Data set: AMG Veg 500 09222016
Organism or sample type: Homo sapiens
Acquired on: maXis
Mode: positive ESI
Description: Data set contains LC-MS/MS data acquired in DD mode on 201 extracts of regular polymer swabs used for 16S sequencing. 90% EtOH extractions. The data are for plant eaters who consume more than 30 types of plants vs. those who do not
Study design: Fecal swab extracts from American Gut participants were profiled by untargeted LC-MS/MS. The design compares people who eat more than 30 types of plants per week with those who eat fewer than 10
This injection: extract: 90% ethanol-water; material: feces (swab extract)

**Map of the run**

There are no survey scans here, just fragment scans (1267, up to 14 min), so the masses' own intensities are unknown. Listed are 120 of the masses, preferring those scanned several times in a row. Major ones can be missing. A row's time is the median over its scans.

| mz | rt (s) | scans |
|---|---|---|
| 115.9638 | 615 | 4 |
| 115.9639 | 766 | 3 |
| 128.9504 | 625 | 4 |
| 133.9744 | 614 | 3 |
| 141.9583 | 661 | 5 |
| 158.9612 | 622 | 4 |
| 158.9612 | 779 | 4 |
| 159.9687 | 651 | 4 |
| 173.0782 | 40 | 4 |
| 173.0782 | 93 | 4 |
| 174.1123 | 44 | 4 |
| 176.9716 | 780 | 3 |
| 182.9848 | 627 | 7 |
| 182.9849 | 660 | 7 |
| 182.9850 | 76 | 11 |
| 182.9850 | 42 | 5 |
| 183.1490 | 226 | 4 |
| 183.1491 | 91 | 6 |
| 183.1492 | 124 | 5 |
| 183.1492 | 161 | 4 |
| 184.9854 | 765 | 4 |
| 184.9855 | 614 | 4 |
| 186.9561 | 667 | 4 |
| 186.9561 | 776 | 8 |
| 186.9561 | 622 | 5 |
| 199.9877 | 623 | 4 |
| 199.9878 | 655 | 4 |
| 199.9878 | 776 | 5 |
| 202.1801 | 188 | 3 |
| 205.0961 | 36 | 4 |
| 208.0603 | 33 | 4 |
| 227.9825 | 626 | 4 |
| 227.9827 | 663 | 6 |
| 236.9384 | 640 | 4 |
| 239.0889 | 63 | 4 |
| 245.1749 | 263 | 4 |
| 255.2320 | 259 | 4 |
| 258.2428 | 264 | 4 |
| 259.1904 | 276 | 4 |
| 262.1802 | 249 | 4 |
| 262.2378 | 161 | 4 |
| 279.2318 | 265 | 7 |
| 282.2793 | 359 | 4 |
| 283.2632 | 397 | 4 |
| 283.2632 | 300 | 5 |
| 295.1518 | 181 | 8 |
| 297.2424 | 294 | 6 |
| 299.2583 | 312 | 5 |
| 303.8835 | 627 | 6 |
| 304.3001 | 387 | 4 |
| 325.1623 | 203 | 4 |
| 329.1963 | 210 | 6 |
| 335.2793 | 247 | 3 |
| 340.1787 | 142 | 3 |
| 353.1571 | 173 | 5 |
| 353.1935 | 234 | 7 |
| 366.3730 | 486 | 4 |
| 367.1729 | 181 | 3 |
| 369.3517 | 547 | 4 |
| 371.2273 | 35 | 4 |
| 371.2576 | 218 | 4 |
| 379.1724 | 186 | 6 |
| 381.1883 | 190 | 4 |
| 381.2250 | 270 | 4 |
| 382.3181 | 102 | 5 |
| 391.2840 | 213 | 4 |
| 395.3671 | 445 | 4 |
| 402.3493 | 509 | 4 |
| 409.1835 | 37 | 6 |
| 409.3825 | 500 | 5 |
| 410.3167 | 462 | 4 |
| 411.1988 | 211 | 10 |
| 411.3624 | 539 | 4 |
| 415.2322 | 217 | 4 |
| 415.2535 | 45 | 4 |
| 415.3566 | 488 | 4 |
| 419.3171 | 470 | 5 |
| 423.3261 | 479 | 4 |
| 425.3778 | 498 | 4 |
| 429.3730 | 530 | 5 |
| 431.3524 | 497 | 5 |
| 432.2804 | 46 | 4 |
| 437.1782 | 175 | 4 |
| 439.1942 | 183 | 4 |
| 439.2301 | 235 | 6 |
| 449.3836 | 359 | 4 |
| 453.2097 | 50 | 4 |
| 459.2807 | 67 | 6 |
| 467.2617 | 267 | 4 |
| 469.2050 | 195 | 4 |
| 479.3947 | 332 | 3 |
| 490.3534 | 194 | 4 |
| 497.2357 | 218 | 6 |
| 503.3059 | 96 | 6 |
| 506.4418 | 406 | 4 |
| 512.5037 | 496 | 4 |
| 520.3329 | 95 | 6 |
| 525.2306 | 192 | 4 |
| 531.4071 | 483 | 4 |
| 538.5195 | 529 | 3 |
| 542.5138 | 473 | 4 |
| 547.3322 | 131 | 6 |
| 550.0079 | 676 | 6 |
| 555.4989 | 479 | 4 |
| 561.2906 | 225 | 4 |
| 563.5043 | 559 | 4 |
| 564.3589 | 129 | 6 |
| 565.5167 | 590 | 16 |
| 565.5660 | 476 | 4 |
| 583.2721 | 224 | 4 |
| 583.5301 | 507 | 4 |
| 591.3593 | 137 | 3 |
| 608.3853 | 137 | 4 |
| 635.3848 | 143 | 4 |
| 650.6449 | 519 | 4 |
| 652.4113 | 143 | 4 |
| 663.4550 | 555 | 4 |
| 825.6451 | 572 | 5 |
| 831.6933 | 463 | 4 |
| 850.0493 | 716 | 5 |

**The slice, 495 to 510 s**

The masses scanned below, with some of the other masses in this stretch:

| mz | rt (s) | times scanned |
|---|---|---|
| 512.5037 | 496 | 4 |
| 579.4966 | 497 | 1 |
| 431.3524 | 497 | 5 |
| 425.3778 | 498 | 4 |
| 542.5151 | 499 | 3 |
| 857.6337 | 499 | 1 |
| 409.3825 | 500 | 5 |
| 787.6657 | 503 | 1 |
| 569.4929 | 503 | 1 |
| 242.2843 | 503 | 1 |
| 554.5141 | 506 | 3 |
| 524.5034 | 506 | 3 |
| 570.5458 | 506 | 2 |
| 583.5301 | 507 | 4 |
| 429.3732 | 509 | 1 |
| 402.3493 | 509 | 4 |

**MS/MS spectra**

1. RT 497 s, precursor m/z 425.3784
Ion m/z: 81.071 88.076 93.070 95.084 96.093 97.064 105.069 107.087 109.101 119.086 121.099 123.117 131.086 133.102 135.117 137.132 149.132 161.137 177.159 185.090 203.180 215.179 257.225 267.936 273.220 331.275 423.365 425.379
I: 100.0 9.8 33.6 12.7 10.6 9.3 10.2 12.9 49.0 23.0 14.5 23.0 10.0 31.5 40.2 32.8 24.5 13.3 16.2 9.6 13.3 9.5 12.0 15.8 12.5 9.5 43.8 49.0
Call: Ion formula C30H49O+; adduct and structure open. (p = 0.99). Likely class: Prenol lipids.
Fragment ions: 81.071 C6H9+ | 93.070 C7H9+ | 97.064 C6H9O+ | 105.069 C8H9+ | 109.101 C8H13+ | 119.086 C9H11+ | 123.117 C9H15+ | 131.086 C10H11+ | 135.117 C10H15+ | 137.132 C10H17+ | 149.132 C11H17+ | 203.180 C15H23+ | 215.179 C16H23+ | 257.225 C19H29+ | 273.220 C19H29O+ | 425.379 C30H49O+ (precursor)

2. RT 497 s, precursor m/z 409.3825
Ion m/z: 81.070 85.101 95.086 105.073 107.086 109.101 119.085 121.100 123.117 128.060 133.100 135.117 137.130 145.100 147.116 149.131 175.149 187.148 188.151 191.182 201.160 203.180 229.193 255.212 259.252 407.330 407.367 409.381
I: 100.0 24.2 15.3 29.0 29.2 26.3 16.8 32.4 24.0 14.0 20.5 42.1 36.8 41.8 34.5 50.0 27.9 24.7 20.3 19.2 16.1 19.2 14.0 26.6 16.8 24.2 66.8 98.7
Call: Ion formula C30H49+; adduct and structure open.

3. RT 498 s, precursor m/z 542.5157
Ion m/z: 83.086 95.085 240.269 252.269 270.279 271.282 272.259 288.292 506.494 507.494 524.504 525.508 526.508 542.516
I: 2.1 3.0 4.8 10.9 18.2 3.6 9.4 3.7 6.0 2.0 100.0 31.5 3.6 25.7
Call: Likely formula C33H67NO4 ([M+H]+, ion C33H68NO4+). (p = 1.00). Likely class: Sphingolipids.
Fragment ions: 240.269 C16H34N+ | 252.269 C17H34N+ | 270.279 C17H36NO+ | 272.259 C16H34NO2+ | 506.494 C33H64NO2+ (2 H2O lost) | 524.504 C33H66NO3+ (H2O lost) | 542.516 C33H68NO4+ (precursor)

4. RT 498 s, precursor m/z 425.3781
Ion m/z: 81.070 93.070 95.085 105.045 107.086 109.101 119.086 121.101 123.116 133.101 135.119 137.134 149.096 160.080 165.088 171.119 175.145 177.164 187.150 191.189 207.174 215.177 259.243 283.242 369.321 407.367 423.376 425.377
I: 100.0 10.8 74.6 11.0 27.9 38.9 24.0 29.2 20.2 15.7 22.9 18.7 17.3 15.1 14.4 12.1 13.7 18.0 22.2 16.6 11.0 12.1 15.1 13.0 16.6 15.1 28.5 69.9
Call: Ion formula C30H49O+; adduct and structure open. (p = 1.00). Likely class: Prenol lipids.
Fragment ions: 81.070 C6H9+ | 93.070 C7H9+ | 95.085 C7H11+ | 107.086 C8H11+ | 109.101 C8H13+ | 119.086 C9H11+ | 121.101 C9H13+ | 123.116 C9H15+ | 133.101 C10H13+ | 149.096 C10H13O+ | 177.164 C13H21+ | 207.174 C14H23O+ | 283.242 C21H31+ | 407.367 C30H47+ (H2O lost) | 425.377 C30H49O+ (precursor)

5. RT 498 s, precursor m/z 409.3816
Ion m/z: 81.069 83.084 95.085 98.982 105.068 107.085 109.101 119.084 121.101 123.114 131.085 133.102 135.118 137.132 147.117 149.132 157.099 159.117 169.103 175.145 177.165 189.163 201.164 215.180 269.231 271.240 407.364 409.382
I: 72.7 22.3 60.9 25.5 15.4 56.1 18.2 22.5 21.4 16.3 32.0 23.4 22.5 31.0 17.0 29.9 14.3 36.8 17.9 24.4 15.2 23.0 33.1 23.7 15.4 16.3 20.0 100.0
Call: Likely formula C30H50O ([M+H-H2O]+, ion C30H49+). This scan alone may not settle the call. (p = 0.78).
Fragment ions: 81.069 C6H9+ | 95.085 C7H11+ | 107.085 C8H11+ | 109.101 C8H13+ | 121.101 C9H13+ | 131.085 C10H11+ | 137.132 C10H17+ | 147.117 C11H15+ | 149.132 C11H17+ | 159.117 C12H15+ | 189.163 C14H21+ | 201.164 C15H21+ | 215.180 C16H23+ | 271.240 C20H31+ | 409.382 C30H49+ (precursor)

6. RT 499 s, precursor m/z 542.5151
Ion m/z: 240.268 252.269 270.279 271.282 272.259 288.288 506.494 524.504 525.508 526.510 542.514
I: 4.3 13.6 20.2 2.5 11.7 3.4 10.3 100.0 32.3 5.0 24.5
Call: Likely formula C33H67NO4 ([M+H]+, ion C33H68NO4+). (p = 1.00). Likely class: Sphingolipids.
Fragment ions: 240.268 C16H34N+ | 252.269 C17H34N+ | 270.279 C17H36NO+ | 272.259 C16H34NO2+ | 506.494 C33H64NO2+ (2 H2O lost) | 524.504 C33H66NO3+ (H2O lost) | 542.514 C33H68NO4+ (precursor)

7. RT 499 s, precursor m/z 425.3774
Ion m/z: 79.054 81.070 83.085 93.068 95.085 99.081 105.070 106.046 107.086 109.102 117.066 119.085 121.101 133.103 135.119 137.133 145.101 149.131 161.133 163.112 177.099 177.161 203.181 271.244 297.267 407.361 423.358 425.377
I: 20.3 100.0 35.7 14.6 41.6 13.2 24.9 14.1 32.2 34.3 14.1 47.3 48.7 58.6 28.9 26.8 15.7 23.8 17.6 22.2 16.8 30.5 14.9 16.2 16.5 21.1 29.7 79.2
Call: Ion formula C30H49O+; adduct and structure open. (p = 0.99).
Fragment ions: 79.054 C6H7+ | 81.070 C6H9+ | 83.085 C6H11+ | 95.085 C7H11+ | 99.081 C6H11O+ | 105.070 C8H9+ | 107.086 C8H11+ | 109.102 C8H13+ | 119.085 C9H11+ | 121.101 C9H13+ | 137.133 C10H17+ | 145.101 C11H13+ | 161.133 C12H17+ | 163.112 C11H15O+ | 425.377 C30H49O+ (precursor)

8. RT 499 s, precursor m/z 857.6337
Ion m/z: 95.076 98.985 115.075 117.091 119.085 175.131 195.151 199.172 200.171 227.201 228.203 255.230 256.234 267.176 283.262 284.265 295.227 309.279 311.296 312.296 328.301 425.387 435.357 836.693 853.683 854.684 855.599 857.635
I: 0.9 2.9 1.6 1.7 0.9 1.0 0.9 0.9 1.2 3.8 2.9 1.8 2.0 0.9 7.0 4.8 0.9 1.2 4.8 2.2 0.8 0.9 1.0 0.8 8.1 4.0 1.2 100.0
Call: Ion formula probably C46H90NaO12+. This scan alone may not settle the call.

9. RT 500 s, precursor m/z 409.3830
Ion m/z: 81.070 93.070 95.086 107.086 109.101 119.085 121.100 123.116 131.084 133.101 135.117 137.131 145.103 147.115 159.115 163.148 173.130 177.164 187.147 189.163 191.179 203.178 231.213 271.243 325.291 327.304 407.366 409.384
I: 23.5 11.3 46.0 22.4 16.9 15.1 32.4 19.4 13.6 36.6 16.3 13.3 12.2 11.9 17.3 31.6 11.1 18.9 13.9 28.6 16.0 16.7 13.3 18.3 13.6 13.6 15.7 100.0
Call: Ion formula C30H49+; adduct and structure open. (p = 1.00).
Fragment ions: 81.070 C6H9+ | 93.070 C7H9+ | 95.086 C7H11+ | 107.086 C8H11+ | 109.101 C8H13+ | 119.085 C9H11+ | 121.100 C9H13+ | 123.116 C9H15+ | 133.101 C10H13+ | 135.117 C10H15+ | 163.148 C12H19+ | 177.164 C13H21+ | 189.163 C14H21+ | 191.179 C14H23+ | 271.243 C20H31+ | 327.304 C24H39+ (C6H10 lost) | 409.384 C30H49+ (precursor)

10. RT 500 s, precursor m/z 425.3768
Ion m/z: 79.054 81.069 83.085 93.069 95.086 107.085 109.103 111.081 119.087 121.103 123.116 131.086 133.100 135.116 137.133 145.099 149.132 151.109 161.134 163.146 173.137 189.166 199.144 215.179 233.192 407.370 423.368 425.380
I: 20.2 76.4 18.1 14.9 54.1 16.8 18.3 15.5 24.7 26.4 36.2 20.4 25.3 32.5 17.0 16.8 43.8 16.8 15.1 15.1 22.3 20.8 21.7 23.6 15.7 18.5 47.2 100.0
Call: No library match. No formula scored well. By mass alone: 149.132 C11H17+, 131.086 C10H11+, 123.116 C9H15+, 107.085 C8H11+, 95.086 C7H11+, 93.069 C7H9+, 83.085 C6H11+, 79.054 C6H7+.

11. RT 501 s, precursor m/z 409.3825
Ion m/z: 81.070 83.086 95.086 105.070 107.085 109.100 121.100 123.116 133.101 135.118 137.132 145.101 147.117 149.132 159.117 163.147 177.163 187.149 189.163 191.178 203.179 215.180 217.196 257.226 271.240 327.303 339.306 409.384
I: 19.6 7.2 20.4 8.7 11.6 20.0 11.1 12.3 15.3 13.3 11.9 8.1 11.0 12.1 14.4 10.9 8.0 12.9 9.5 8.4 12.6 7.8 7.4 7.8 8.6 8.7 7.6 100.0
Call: Ion formula C30H49+; adduct and structure open. (p = 1.00).
Fragment ions: 81.070 C6H9+ | 83.086 C6H11+ | 95.086 C7H11+ | 105.070 C8H9+ | 107.085 C8H11+ | 109.100 C8H13+ | 121.100 C9H13+ | 123.116 C9H15+ | 133.101 C10H13+ | 137.132 C10H17+ | 145.101 C11H13+ | 147.117 C11H15+ | 149.132 C11H17+ | 159.117 C12H15+ | 163.147 C12H19+ | 177.163 C13H21+ | 187.149 C14H19+ | 189.163 C14H21+ | 191.178 C14H23+ | 203.179 C15H23+ | 215.180 C16H23+ | 257.226 C19H29+ | 327.303 C24H39+ (C6H10 lost) | 339.306 C25H39+ (C5H10 lost) | 409.384 C30H49+ (precursor)

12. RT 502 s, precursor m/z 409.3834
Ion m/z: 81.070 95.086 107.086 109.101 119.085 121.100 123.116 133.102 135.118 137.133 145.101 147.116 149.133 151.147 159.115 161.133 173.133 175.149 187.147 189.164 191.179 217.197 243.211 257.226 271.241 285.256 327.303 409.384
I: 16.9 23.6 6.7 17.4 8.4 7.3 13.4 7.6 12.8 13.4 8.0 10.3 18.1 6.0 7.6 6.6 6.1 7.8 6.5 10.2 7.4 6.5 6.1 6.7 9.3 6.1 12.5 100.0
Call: Ion formula C30H49+; adduct and structure open. This scan alone may not settle the call. (p = 0.98).
Fragment ions: 81.070 C6H9+ | 95.086 C7H11+ | 107.086 C8H11+ | 109.101 C8H13+ | 119.085 C9H11+ | 123.116 C9H15+ | 133.102 C10H13+ | 137.133 C10H17+ | 145.101 C11H13+ | 147.116 C11H15+ | 149.133 C11H17+ | 161.133 C12H17+ | 187.147 C14H19+ | 189.164 C14H21+ | 191.179 C14H23+ | 243.211 C18H27+ | 257.226 C19H29+ | 271.241 C20H31+ | 327.303 C24H39+ (C6H10 lost) | 409.384 C30H49+ (precursor)

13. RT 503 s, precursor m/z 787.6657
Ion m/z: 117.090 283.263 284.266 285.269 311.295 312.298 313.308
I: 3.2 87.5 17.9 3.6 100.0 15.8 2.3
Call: [M+H]+ of C46H90O9; a weak lead is CCCCCCCCCCCCCCCCCC(=O)OCCOCCOCCOCCOCCOCCOC(=O)CCCCCCCCCCCCCCC or something close to it. (p = 0.57).
Fragment ions: 283.263 C18H35O2+ | 311.295 C20H39O2+

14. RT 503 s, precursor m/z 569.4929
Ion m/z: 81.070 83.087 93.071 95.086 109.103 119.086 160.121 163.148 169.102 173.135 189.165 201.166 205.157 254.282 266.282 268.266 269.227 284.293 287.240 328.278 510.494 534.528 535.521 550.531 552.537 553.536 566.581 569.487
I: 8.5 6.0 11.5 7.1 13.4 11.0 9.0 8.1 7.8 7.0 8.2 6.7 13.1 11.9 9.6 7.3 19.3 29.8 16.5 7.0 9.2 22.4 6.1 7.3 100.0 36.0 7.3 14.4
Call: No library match. No formula scored well. By mass alone: 163.148 C12H19+, 119.086 C9H11+, 93.071 C7H9+, 81.070 C6H9+.

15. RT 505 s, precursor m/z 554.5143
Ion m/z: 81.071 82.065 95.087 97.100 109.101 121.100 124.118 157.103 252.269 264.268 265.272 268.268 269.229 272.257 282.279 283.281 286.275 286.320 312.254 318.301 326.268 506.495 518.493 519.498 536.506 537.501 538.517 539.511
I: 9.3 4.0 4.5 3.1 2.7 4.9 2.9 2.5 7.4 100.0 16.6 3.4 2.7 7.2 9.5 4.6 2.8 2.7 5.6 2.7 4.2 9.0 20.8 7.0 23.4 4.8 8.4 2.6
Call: Likely formula C34H67NO4 ([M+H]+, ion C34H68NO4+). (p = 0.92).
Fragment ions: 82.065 C5H8N+ | 121.100 C9H13+ | 252.269 C17H34N+ | 264.268 C18H34N+ | 272.257 C16H34NO2+ | 282.279 C18H36NO+ | 312.254 C18H34NO3+ | 326.268 C19H36NO3+ | 518.493 C34H64NO2+ (2 H2O lost)

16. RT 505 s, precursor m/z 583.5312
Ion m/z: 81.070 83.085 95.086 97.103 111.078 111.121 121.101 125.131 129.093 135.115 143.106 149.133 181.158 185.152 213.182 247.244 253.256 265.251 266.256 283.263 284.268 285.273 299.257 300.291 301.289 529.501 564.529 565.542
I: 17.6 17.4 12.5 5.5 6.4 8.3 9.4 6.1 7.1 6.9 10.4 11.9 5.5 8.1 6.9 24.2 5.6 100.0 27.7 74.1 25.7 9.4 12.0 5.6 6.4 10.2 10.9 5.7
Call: Ion formula C36H71O5+; adduct and structure open. This scan alone may not settle the call.

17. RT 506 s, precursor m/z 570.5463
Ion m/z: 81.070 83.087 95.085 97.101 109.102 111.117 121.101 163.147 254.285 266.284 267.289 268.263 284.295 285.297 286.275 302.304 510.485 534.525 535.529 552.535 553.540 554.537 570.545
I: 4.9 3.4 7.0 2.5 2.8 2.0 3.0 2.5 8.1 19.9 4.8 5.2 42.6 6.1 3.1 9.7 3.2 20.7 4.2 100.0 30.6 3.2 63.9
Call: A weak lead: Cer 35:0;O3, C35H71NO4, [M+H]+. (p = 0.52).
Fragment ions: 81.070 C6H9+ | 95.085 C7H11+ | 254.285 C17H36N+ | 266.284 C18H36N+ | 268.263 C17H34NO+ | 284.295 C18H38NO+ | 302.304 C18H40NO2+ | 534.525 C35H68NO2+ (2 H2O lost) | 552.535 C35H70NO3+ (H2O lost) | 570.545 C35H72NO4+ (precursor)

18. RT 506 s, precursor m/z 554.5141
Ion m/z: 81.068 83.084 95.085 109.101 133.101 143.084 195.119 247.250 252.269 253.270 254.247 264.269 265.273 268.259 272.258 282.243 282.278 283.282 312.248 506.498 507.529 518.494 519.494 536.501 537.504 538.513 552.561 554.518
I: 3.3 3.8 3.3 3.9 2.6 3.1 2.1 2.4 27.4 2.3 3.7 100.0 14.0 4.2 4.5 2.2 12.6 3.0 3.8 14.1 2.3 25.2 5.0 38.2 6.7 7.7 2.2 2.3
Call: Likely formula C34H67NO4 ([M+H]+, ion C34H68NO4+). (p = 0.97). Likely class: Organooxygen compounds.
Fragment ions: 252.269 C17H34N+ | 264.269 C18H34N+ | 272.258 C16H34NO2+ | 282.278 C18H36NO+ | 518.494 C34H64NO2+ (2 H2O lost) | 536.501 C34H66NO3+ (H2O lost) | 554.518 C34H68NO4+ (precursor)

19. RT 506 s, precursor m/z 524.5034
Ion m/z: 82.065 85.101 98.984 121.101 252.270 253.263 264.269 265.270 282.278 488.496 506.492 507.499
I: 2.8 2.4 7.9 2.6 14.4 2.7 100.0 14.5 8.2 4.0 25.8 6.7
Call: [M+H]+ of Cer 18:1;O2/15:0, C33H65NO3 (rule-based lipid annotation). Double-bond positions are not determined.
Fragment ions: 264.269 C18H34N+ | 282.278 C18H36NO+ | 506.492 C33H64NO2+ (H2O lost)

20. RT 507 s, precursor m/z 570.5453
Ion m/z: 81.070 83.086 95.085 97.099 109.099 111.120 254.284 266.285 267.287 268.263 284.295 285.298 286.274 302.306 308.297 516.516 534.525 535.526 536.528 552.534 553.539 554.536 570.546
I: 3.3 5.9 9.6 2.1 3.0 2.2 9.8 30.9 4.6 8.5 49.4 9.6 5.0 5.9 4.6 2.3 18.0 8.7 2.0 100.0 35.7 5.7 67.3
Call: A weak lead: Cer 35:0;O3, C35H71NO4, [M+H]+. (p = 0.52).
Fragment ions: 83.086 C6H11+ | 95.085 C7H11+ | 254.284 C17H36N+ | 268.263 C17H34NO+ | 284.295 C18H38NO+ | 286.274 C17H36NO2+ | 302.306 C18H40NO2+ | 534.525 C35H68NO2+ (2 H2O lost) | 552.534 C35H70NO3+ (H2O lost) | 570.546 C35H72NO4+ (precursor)

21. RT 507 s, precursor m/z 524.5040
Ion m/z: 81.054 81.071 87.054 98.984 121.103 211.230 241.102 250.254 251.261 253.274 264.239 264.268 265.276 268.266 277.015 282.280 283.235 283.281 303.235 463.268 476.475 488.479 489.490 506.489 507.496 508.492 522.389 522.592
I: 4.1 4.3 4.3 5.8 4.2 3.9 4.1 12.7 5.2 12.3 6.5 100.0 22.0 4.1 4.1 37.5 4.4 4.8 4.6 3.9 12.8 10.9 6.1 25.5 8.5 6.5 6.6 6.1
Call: Lipid: Cer 18:1;O2/15:0 (C33H65NO3, [M+H]+).
Fragment ions: 81.071 C6H9+ | 264.268 C18H34N+ | 282.280 C18H36NO+

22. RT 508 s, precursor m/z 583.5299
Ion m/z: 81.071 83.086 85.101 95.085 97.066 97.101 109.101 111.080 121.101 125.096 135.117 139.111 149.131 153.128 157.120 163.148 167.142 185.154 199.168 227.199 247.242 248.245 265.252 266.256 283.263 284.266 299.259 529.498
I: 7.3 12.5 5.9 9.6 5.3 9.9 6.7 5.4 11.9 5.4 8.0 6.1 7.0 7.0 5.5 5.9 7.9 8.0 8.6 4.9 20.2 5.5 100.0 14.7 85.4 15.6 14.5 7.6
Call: Likely formula C36H70O5 ([M+H]+, ion C36H71O5+). (p = 0.96). Likely class: Fatty Acyls.
Ranked candidates for C36H70O5 [M+H]+: 12-(12-hydroxyoctadecanoyloxy)octadecanoic acid, CCCCCCC(O)CCCCCCCCCCC(=O)OC(CCCCCC)CCCCCCCCCCC(=O)O (13%) | 12-(7-hydroxyoctadecanoyloxy)octadecanoic acid, CCCCCCCCCCCC(O)CCCCCC(=O)OC(CCCCCC)CCCCCCCCCCC(=O)O (6%) | other (81%)
Fragment ions: 83.086 C6H11+ | 85.101 C6H13+ | 95.085 C7H11+ | 97.066 C6H9O+ | 97.101 C7H13+ | 109.101 C8H13+ | 111.080 C7H11O+ | 121.101 C9H13+ | 125.096 C8H13O+ | 135.117 C10H15+ | 153.128 C10H17O+ | 163.148 C12H19+ | 247.242 C18H31+ | 265.252 C18H33O+ | 283.263 C18H35O2+ | 299.259 C18H35O3+ | 529.498 C36H65O2+ (3 H2O lost)

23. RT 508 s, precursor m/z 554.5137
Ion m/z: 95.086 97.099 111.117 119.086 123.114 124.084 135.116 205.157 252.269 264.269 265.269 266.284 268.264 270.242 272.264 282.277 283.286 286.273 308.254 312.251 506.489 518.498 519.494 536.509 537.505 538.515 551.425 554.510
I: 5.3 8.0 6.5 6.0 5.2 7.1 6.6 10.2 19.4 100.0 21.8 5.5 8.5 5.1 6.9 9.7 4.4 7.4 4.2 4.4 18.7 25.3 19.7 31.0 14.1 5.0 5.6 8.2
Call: Ion formula C34H68NO4+; adduct and structure open. This scan alone may not settle the call.

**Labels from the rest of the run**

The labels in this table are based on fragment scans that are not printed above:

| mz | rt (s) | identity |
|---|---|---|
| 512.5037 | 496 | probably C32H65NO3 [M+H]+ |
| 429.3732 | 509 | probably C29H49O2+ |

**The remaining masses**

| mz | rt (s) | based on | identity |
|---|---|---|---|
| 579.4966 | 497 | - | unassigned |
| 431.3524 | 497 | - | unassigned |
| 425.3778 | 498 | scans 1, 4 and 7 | C30H49O+ |
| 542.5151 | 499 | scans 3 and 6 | probably C33H67NO4 [M+H]+ |
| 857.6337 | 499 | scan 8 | tentatively C46H90NaO12+ |
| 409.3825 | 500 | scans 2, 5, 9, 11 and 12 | probably C30H50O [M+H-H2O]+ |
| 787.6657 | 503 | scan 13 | tentatively CCCCCCCCCCCCCCCCCC(=O)OCCOCCOCCOCCOCCOCCOC(=O)CCCCCCCCCCCCCCC or an isomer, C46H90O9 [M+H]+, usually a lab contaminant |
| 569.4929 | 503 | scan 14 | unassigned |
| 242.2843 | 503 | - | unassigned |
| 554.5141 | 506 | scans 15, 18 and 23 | probably C34H67NO4 [M+H]+ |
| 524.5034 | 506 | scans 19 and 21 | Cer 18:1;O2/15:0, C33H65NO3 [M+H]+ |
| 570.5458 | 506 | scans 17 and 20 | tentatively Cer 35:0;O3, C35H71NO4 [M+H]+ |
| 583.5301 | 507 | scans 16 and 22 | probably C36H70O5 [M+H]+ |
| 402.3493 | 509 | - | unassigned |